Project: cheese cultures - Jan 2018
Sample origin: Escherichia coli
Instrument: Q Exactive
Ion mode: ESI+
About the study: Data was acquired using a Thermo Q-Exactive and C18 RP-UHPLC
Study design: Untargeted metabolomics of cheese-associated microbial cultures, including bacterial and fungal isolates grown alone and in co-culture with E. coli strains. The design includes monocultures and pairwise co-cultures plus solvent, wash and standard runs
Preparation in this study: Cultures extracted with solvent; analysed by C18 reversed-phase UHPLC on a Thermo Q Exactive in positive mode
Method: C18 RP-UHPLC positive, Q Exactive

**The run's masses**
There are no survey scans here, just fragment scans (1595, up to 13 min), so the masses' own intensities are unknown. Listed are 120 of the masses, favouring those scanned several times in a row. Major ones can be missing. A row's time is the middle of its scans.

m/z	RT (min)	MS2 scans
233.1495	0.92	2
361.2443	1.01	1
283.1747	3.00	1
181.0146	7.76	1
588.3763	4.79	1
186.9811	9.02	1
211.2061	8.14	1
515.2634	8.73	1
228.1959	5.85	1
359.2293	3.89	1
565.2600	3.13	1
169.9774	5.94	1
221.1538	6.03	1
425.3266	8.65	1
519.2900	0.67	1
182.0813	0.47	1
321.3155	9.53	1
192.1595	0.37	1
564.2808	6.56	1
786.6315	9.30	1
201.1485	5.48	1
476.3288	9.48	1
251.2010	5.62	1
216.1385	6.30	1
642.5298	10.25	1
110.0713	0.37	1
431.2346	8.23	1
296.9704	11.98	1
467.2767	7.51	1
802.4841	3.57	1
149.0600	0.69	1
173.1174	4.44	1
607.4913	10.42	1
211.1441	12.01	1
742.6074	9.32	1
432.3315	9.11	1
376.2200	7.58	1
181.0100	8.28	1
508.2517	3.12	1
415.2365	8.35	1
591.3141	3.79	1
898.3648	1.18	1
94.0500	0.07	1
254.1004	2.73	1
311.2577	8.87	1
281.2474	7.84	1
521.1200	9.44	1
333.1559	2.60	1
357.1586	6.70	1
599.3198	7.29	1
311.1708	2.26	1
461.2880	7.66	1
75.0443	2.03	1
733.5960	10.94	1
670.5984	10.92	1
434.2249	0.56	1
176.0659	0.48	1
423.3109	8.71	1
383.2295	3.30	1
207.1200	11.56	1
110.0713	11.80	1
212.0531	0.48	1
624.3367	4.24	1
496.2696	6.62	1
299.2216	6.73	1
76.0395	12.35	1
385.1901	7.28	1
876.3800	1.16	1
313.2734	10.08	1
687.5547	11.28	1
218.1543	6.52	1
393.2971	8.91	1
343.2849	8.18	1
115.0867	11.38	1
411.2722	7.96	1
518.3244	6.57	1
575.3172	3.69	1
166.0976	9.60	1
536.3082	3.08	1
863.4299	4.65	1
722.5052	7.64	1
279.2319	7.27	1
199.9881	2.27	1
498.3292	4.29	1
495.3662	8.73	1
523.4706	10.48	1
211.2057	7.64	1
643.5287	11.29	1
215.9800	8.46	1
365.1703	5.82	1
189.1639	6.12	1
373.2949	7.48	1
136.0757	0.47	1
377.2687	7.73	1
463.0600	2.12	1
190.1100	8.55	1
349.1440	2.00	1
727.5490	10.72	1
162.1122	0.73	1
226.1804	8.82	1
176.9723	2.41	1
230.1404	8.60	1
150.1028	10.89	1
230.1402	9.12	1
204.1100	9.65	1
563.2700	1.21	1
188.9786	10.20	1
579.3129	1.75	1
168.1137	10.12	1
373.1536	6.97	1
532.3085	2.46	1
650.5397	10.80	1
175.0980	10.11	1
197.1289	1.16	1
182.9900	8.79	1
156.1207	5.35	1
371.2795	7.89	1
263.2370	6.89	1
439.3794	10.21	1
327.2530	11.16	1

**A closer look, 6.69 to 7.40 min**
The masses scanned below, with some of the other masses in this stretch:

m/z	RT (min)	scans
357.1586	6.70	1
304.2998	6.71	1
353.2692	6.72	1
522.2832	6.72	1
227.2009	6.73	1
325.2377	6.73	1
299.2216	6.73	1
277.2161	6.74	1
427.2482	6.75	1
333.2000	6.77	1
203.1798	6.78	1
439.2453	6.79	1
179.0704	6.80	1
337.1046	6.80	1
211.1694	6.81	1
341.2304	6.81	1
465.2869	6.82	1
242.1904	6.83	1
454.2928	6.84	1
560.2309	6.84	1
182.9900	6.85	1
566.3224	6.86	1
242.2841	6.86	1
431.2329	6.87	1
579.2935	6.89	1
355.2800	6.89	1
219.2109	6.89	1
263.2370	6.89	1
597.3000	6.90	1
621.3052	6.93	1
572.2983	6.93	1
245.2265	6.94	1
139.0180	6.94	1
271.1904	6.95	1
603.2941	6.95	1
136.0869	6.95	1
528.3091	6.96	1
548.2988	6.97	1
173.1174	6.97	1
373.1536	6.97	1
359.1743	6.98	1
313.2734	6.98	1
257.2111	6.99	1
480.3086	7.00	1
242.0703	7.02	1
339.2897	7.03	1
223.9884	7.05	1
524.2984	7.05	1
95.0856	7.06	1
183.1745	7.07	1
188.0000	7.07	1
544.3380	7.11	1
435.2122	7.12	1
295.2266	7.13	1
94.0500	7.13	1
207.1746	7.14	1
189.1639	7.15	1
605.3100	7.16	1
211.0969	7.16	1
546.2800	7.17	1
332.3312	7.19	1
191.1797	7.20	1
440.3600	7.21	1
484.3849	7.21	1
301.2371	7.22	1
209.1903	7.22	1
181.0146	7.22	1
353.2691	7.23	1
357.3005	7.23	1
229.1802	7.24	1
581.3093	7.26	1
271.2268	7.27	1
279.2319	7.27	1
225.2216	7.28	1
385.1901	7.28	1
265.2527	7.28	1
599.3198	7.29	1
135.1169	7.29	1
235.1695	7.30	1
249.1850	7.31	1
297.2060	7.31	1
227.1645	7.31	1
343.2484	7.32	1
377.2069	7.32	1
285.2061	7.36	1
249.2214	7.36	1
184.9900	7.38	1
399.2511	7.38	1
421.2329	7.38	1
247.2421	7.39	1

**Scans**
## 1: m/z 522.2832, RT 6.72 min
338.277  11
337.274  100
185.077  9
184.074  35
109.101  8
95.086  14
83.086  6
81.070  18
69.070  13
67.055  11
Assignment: Tentatively the lipid LPS 18:2 (C24H44NO9P, [M+H]+).
Annotated peaks: 67.055 = C5H7+; 69.070 = C5H9+; 81.070 = C6H9+; 83.086 = C6H11+; 95.086 = C7H11+; 109.101 = C8H13+; 184.074 = C5H15NO4P+; 337.274 = C21H37O3+

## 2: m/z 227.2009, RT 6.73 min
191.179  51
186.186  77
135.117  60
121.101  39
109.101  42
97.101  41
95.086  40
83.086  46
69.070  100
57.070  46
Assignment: Neutral losses: 2 H2O to 191.179. Fragments with one fitting formula: 109.101 C8H13+, 97.101 C7H13+, 95.086 C7H11+, 83.086 C6H11+, 69.070 C5H9+, 57.070 C4H9+.

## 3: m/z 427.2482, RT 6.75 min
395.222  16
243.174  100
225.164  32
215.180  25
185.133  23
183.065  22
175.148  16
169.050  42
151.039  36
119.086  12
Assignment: The ion is C26H35O5+.
Annotated peaks: 119.086 = C9H11+; 151.039 = C8H7O3+; 169.050 = C8H9O4+; 175.148 = C13H19+; 183.065 = C9H11O4+; 185.133 = C14H17+; 215.180 = C16H23+; 225.164 = C17H21+; 243.174 = C17H23O+; 395.222 = C25H31O4+ loss of CH4O

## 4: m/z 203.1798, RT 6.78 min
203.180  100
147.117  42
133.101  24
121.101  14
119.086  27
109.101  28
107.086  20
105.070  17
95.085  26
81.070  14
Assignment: The ion is C15H23+.
Annotated peaks: 81.070 = C6H9+; 95.085 = C7H11+; 105.070 = C8H9+ loss of C7H14; 107.086 = C8H11+ loss of C7H12; 109.101 = C8H13+ loss of C7H10; 119.086 = C9H11+ loss of C6H12; 121.101 = C9H13+ loss of C6H10; 133.101 = C10H13+ loss of C5H10; 147.117 = C11H15+ loss of C4H8; 203.180 = C15H23+ precursor

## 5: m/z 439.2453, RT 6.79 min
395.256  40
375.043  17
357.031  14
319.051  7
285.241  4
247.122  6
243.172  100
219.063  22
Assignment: Ion C25H36NaO5+, likely [M+Na]+ of C25H36O5; structure open. Likely class: Prenol lipids.
Possible structures for C25H36O5 [M+Na]+ (probability): CC(=CCC1(C)C(=O)C(C)=C(O)C(C(=O)O)=C1C)CCC=C(C)CCC1OC1(C)C 27%; none of these 73%
Annotated peaks: 219.063 = C10H12NaO4+; 243.172 = C15H24NaO+; 285.241 = C17H33O3+; 395.256 = C24H36NaO3+ loss of CO2

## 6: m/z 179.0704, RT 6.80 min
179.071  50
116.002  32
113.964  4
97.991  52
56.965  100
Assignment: Best ion formula, uncertain: C10H11O3+. The call may need more than this one scan. Some main peaks are unassigned, so the spectrum may be mixed.

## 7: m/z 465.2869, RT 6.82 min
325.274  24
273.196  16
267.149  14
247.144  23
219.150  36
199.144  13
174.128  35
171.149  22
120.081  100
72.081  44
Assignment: Fragments with one fitting formula: 174.128 C12H16N+, 171.149 C9H19N2O+, 120.081 C8H10N+, 72.081 C4H10N+. Possible markers: 120.081 (phenylalanine immonium). Ranked ion formulas (unconfirmed): C27H37N4O3+ 0.22.

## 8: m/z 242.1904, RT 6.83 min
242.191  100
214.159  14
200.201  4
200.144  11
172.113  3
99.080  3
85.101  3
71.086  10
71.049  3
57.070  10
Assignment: The ion is C17H24N+. This scan alone may not settle the call.
Annotated peaks: 57.070 = C4H9+; 71.086 = C5H11+; 85.101 = C6H13+; 200.144 = C14H18N+ loss of C3H6; 214.159 = C15H20N+ loss of C2H4; 242.191 = C17H24N+ precursor

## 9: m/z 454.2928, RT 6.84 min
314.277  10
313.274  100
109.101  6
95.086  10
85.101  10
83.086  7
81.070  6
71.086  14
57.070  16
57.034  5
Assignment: [M+H]+ of LPE 16:0, C21H44NO7P (rule-based lipid annotation).
Annotated peaks: 57.034 = C3H5O+; 57.070 = C4H9+; 71.086 = C5H11+; 81.070 = C6H9+; 83.086 = C6H11+; 85.101 = C6H13+; 95.086 = C7H11+; 109.101 = C8H13+; 313.274 = C19H37O3+

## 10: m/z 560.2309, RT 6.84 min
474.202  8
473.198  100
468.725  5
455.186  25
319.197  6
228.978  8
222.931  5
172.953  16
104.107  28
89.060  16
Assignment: Fragments with one fitting formula: 104.107 C5H14NO+, 89.060 C4H9O2+. Possible markers: 104.107 (choline), 89.060 (polyethylene glycol unit).

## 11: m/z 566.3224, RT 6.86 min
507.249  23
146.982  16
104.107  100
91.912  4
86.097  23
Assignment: Tentatively the lipid LPC 20:4 (C28H50NO7P, [M+Na]+).
Annotated peaks: 86.097 = C5H12N+; 104.107 = C5H14NO+; 146.982 = C2H5NaO4P+; 507.249 = C25H41NaO7P+ loss of C3H9N

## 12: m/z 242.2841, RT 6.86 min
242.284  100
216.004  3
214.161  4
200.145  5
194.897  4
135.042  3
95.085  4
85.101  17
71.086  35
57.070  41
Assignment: The ion is C16H36N+. Likely class: Organonitrogen compounds.
Annotated peaks: 57.070 = C4H9+; 71.086 = C5H11+; 85.101 = C6H13+; 242.284 = C16H36N+ precursor

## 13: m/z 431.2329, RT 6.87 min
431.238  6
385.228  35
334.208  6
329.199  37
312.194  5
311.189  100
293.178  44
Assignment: Neutral losses: CH2O2 to 385.228. Ranked ion formulas (unconfirmed): C27H31N2O3+ 0.89. Top candidate: [M+H]+ of C27H30N2O3.

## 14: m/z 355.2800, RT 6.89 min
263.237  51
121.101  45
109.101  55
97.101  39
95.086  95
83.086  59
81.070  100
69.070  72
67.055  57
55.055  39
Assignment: Fragments with one fitting formula: 121.101 C9H13+, 109.101 C8H13+, 97.101 C7H13+, 95.086 C7H11+, 83.086 C6H11+, 81.070 C6H9+, 69.070 C5H9+, 67.055 C5H7+, 55.055 C4H7+.

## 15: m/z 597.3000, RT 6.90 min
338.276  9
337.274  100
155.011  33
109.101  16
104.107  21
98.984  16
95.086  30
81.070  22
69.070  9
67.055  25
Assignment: Tentatively the lipid LPI 18:2 (C27H49O12P, [M+H]+).
Annotated peaks: 67.055 = C5H7+; 69.070 = C5H9+; 81.070 = C6H9+; 95.086 = C7H11+; 98.984 = H4O4P+; 109.101 = C8H13+; 155.011 = C3H8O5P+; 337.274 = C21H37O3+

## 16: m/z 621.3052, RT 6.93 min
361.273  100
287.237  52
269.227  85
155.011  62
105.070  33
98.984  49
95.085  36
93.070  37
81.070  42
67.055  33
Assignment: Tentatively the lipid LPI 20:4 (C29H49O12P, [M+H]+).
Annotated peaks: 67.055 = C5H7+; 81.070 = C6H9+; 93.070 = C7H9+; 95.085 = C7H11+; 98.984 = H4O4P+; 105.070 = C8H9+; 155.011 = C3H8O5P+; 269.227 = C20H29+; 287.237 = C20H31O+; 361.273 = C23H37O3+

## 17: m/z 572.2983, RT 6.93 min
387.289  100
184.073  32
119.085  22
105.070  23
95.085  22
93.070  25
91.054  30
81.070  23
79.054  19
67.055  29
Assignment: Tentatively the lipid LPS 22:5 (C28H46NO9P, [M+H]+). This scan alone may not settle the call.
Annotated peaks: 67.055 = C5H7+; 79.054 = C6H7+; 81.070 = C6H9+; 91.054 = C7H7+; 93.070 = C7H9+; 95.085 = C7H11+; 105.070 = C8H9+; 119.085 = C9H11+; 184.073 = C5H15NO4P+; 387.289 = C25H39O3+

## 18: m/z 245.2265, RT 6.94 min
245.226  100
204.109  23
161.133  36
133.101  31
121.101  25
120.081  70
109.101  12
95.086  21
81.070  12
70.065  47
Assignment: Fragments with one fitting formula: 161.133 C12H17+, 133.101 C10H13+, 121.101 C9H13+, 109.101 C8H13+, 95.086 C7H11+, 81.070 C6H9+.

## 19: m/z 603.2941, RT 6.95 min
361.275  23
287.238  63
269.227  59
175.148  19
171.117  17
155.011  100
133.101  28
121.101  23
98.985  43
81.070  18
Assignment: Appears at about the same time as scan 16, and together they fit one molecule, C29H49O12P, as [M+H]+ there and [M+H-H2O]+ here. That would make the ion C29H48O11P+.
Annotated peaks: 81.070 = C6H9+; 98.985 = H4O4P+; 121.101 = C9H13+; 133.101 = C10H13+; 155.011 = C3H8O5P+; 171.117 = C13H15+; 175.148 = C13H19+; 269.227 = C20H29+; 287.238 = C20H31O+; 361.275 = C23H37O3+

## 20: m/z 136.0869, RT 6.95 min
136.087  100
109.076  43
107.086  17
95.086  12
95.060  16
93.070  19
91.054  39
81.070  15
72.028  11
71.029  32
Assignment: The ion is C7H10N3+.

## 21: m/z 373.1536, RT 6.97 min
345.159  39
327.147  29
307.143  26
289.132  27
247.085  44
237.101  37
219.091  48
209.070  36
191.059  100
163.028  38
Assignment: Likely metal adduct ion.

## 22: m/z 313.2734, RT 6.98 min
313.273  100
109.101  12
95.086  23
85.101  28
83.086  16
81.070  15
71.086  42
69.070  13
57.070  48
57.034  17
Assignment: Likely the lipid MG 16:0 (C19H38O4, [M+H-H2O]+).
Annotated peaks: 57.034 = C3H5O+; 57.070 = C4H9+; 69.070 = C5H9+; 71.086 = C5H11+; 81.070 = C6H9+; 83.086 = C6H11+; 85.101 = C6H13+; 95.086 = C7H11+; 109.101 = C8H13+; 313.273 = C19H37O3+ precursor

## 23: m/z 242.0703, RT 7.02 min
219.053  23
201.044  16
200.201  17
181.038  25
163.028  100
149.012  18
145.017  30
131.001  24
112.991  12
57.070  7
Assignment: Fragments with one fitting formula: 57.070 C4H9+.

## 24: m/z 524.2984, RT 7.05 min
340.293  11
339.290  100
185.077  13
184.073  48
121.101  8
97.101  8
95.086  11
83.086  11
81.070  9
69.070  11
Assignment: Ion C24H47NO9P+, likely [M+H]+ of C24H46NO9P; structure open. Likely class: Glycerophospholipids.
Annotated peaks: 69.070 = C5H9+; 81.070 = C6H9+; 83.086 = C6H11+; 95.086 = C7H11+; 97.101 = C7H13+; 121.101 = C9H13+; 184.073 = C5H15NO4P+; 339.290 = C21H39O3+

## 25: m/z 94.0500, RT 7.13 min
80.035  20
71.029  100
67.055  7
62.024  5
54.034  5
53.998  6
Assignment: Best ion formula, uncertain: C2H8NO3+. This ion alone may not settle the call. Some main peaks are unassigned, so the spectrum may be mixed.

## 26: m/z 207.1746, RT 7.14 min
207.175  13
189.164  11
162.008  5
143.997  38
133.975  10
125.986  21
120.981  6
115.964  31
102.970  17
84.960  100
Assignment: Best ion formula, uncertain: C14H23O+. May be an in-source fragment. Some main peaks are unassigned, so the spectrum may be mixed.

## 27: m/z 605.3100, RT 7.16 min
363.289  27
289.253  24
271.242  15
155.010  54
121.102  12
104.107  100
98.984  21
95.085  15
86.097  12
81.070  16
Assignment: Fragments with one fitting formula: 121.102 C9H13+, 104.107 C5H14NO+, 95.085 C7H11+, 86.097 C5H12N+, 81.070 C6H9+. Possible markers: 104.107 (choline).

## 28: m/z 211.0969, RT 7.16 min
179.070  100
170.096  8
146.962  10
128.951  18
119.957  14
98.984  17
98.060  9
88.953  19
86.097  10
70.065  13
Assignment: Neutral losses: CH4O to 179.070. Fragments with one fitting formula: 70.065 C4H8N+.

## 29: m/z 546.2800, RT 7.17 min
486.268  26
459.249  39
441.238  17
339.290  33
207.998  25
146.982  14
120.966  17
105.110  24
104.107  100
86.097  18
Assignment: Likely the lipid LPS 18:1 (C24H46NO9P, [M+Na]+). This ion alone may not settle the call.
Annotated peaks: 86.097 = C5H12N+; 104.107 = C5H14NO+; 146.982 = C2H5NaO4P+; 207.998 = C3H8NNaO6P+; 339.290 = C21H39O3+; 441.238 = C21H39NaO6P+; 459.249 = C21H41NaO7P+ loss of C3H5NO2

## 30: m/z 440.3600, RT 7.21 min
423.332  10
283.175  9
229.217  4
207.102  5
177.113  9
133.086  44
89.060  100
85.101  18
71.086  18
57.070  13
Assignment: [M+NH4]+ of C22H46O7; a weak lead is CCCCCCCCCCOCCOCCOCCOCCOCCOCCO or something close to it. Likely class: Organooxygen compounds.
Annotated peaks: 57.070 = C4H9+; 71.086 = C5H11+; 85.101 = C6H13+; 89.060 = C4H9O2+; 133.086 = C6H13O3+; 177.113 = C8H17O4+; 229.217 = C14H29O2+; 283.175 = C12H27O7+; 423.332 = C22H47O7+ loss of NH3

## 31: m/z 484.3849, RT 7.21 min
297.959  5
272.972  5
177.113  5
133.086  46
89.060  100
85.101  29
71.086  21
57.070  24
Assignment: [M+NH4]+ of C24H50O8; a weak lead is CCCCCCCCCCOCCOCCOCCOCCOCCOCCOCCO or something close to it. Likely class: Organooxygen compounds.
Annotated peaks: 57.070 = C4H9+; 71.086 = C5H11+; 85.101 = C6H13+; 89.060 = C4H9O2+; 133.086 = C6H13O3+; 177.113 = C8H17O4+

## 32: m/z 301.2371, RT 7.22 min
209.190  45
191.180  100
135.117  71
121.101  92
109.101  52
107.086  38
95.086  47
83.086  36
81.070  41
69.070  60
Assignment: Tentatively the lipid MG 14:1 (C17H32O4, [M+H]+).
Annotated peaks: 69.070 = C5H9+; 81.070 = C6H9+; 83.086 = C6H11+; 95.086 = C7H11+; 107.086 = C8H11+; 109.101 = C8H13+; 121.101 = C9H13+; 135.117 = C10H15+; 191.180 = C14H23+; 209.190 = C14H25O+ loss of C3H8O3

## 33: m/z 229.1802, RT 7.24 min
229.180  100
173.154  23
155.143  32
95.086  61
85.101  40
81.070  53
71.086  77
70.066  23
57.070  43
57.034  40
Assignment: Fragments with one fitting formula: 173.154 C10H21O2+, 155.143 C10H19O+, 95.086 C7H11+, 85.101 C6H13+, 81.070 C6H9+, 71.086 C5H11+, 57.070 C4H9+, 57.034 C3H5O+.

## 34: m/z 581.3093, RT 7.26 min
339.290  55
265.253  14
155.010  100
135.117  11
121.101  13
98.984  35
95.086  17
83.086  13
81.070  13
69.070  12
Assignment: Tentatively the lipid LPI 18:1 (C27H51O12P, [M+H-H2O]+).
Annotated peaks: 69.070 = C5H9+; 81.070 = C6H9+; 83.086 = C6H11+; 95.086 = C7H11+; 98.984 = H4O4P+; 121.101 = C9H13+; 135.117 = C10H15+; 155.010 = C3H8O5P+; 265.253 = C18H33O+; 339.290 = C21H39O3+

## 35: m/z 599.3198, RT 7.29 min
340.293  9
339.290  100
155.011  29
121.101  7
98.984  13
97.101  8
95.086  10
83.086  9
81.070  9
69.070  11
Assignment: Elutes with scan 34, and the two masses fit one molecule, C27H51O12P, as [M+H-H2O]+ there and [M+H]+ here. Lipid LPI 18:1 (C27H51O12P, [M+H]+); chains and positions are not fixed.
Annotated peaks: 69.070 = C5H9+; 81.070 = C6H9+; 83.086 = C6H11+; 95.086 = C7H11+; 97.101 = C7H13+; 98.984 = H4O4P+; 121.101 = C9H13+; 155.011 = C3H8O5P+; 339.290 = C21H39O3+

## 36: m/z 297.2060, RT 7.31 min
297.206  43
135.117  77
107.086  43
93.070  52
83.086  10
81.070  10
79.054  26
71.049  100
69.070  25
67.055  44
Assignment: Ranked ion formulas (unconfirmed): C17H29O4+ 0.86. If C17H29O4+: assigned product ions: 135.117 C10H15+, 107.086 C8H11+, 93.070 C7H9+, 83.086 C6H11+, 81.070 C6H9+, 79.054 C6H7+, 71.049 C4H7O+, 69.070 C5H9+, 67.055 C5H7+.

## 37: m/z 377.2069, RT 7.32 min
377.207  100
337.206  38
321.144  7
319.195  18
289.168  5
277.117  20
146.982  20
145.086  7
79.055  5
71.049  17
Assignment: Neutral losses: C4H8 to 321.144. Fragments with one fitting formula: 145.086 C7H13O3+, 79.055 C6H7+, 71.049 C4H7O+.

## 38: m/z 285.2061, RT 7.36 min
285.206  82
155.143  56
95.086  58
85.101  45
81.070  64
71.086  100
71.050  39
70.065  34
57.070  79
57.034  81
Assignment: Fragments with one fitting formula: 155.143 C10H19O+, 95.086 C7H11+, 85.101 C6H13+, 81.070 C6H9+, 71.086 C5H11+, 71.050 C4H7O+, 70.065 C4H8N+, 57.070 C4H9+, 57.034 C3H5O+. Possible markers: 70.065 (proline immonium).

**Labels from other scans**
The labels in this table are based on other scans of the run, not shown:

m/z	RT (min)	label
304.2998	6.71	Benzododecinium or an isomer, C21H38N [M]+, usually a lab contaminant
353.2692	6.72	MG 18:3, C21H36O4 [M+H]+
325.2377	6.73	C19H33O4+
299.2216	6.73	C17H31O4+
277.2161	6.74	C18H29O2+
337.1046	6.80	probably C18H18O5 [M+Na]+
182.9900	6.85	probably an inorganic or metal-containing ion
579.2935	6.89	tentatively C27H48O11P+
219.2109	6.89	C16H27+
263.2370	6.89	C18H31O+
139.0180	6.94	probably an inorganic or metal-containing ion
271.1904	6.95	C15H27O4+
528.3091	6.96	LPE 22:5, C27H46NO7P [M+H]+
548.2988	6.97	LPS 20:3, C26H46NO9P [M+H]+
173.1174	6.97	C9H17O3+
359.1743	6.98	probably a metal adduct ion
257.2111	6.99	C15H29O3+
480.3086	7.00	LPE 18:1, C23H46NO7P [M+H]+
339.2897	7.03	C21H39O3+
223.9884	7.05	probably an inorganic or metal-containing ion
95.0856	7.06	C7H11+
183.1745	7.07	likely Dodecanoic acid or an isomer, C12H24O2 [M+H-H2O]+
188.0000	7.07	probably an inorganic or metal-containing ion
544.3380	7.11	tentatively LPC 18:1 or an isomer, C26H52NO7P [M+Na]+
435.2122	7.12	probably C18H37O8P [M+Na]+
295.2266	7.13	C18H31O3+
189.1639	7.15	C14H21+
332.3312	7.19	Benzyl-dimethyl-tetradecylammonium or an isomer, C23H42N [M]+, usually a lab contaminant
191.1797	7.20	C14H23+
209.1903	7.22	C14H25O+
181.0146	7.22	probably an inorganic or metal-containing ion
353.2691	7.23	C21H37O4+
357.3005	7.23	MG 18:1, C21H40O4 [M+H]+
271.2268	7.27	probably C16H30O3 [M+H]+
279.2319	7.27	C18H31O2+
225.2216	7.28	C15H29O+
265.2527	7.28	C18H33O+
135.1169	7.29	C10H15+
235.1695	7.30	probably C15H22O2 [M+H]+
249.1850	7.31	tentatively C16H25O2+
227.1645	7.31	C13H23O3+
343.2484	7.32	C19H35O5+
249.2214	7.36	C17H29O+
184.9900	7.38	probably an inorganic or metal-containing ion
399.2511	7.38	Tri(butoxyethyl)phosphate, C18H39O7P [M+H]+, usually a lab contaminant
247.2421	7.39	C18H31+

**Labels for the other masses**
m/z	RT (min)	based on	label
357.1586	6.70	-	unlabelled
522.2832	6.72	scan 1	tentatively LPS 18:2, C24H44NO9P [M+H]+
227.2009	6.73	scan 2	unlabelled
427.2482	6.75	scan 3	C26H35O5+
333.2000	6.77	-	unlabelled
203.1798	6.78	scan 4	C15H23+
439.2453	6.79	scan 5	probably C25H36O5 [M+Na]+
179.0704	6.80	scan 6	tentatively C10H11O3+ (the spectrum may be mixed)
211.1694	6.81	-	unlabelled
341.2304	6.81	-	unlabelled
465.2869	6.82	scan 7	unlabelled
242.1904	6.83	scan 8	probably C17H24N+
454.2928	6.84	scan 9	LPE 16:0, C21H44NO7P [M+H]+
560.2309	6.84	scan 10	unlabelled
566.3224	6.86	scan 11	tentatively LPC 20:4, C28H50NO7P [M+Na]+
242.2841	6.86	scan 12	C16H36N+
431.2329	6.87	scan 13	unlabelled
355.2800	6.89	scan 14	unlabelled
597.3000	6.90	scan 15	tentatively LPI 18:2, C27H49O12P [M+H]+
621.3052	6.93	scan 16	tentatively LPI 20:4, C29H49O12P [M+H]+
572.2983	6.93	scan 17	tentatively LPS 22:5, C28H46NO9P [M+H]+
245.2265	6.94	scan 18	unlabelled
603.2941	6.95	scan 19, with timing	probably [M+H-H2O]+ of the molecule that gives 621.3052 (tentatively LPI 20:4)
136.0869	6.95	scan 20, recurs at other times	probably C7H10N3+ (perhaps background, or a peak's tail)
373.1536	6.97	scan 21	probably a metal adduct ion
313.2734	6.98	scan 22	likely MG 16:0, C19H38O4 [M+H-H2O]+
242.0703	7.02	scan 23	unlabelled
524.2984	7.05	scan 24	probably C24H46NO9P [M+H]+
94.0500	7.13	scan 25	tentatively C2H8NO3+ (the spectrum may be mixed)
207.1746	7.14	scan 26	tentatively C14H23O+ (the spectrum may be mixed)
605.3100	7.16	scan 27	unlabelled
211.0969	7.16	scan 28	unlabelled
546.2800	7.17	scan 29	likely LPS 18:1, C24H46NO9P [M+Na]+
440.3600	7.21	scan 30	tentatively CCCCCCCCCCOCCOCCOCCOCCOCCOCCO or an isomer, C22H46O7 [M+NH4]+, usually a lab contaminant
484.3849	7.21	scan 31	tentatively CCCCCCCCCCOCCOCCOCCOCCOCCOCCOCCO or an isomer, C24H50O8 [M+NH4]+, usually a lab contaminant
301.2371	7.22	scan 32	tentatively MG 14:1, C17H32O4 [M+H]+
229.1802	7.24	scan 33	unlabelled
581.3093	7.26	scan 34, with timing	probably [M+H-H2O]+ of the molecule that gives 599.3198 (LPI 18:1)
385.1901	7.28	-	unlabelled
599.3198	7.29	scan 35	LPI 18:1, C27H51O12P [M+H]+
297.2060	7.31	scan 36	unlabelled
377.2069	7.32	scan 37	unlabelled
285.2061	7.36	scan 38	unlabelled
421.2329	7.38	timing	probably [M+Na]+ of the molecule that gives 399.2511 (Tri(butoxyethyl)phosphate), usually a lab contaminant

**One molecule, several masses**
- At 6.93 min, 2 masses probably come from one molecule, tentatively LPI 20:4 (C29H49O12P): 621.3052 [M+H]+ and 603.2941 [M+H-H2O]+.
- At 7.29 min, 2 masses probably come from one molecule, LPI 18:1 (C27H51O12P): 599.3198 [M+H]+ and 581.3093 [M+H-H2O]+.
- At 7.38 min, 2 masses probably come from one molecule, Tri(butoxyethyl)phosphate (C18H39O7P), usually a lab contaminant: 399.2511 [M+H]+ and 421.2329 [M+Na]+.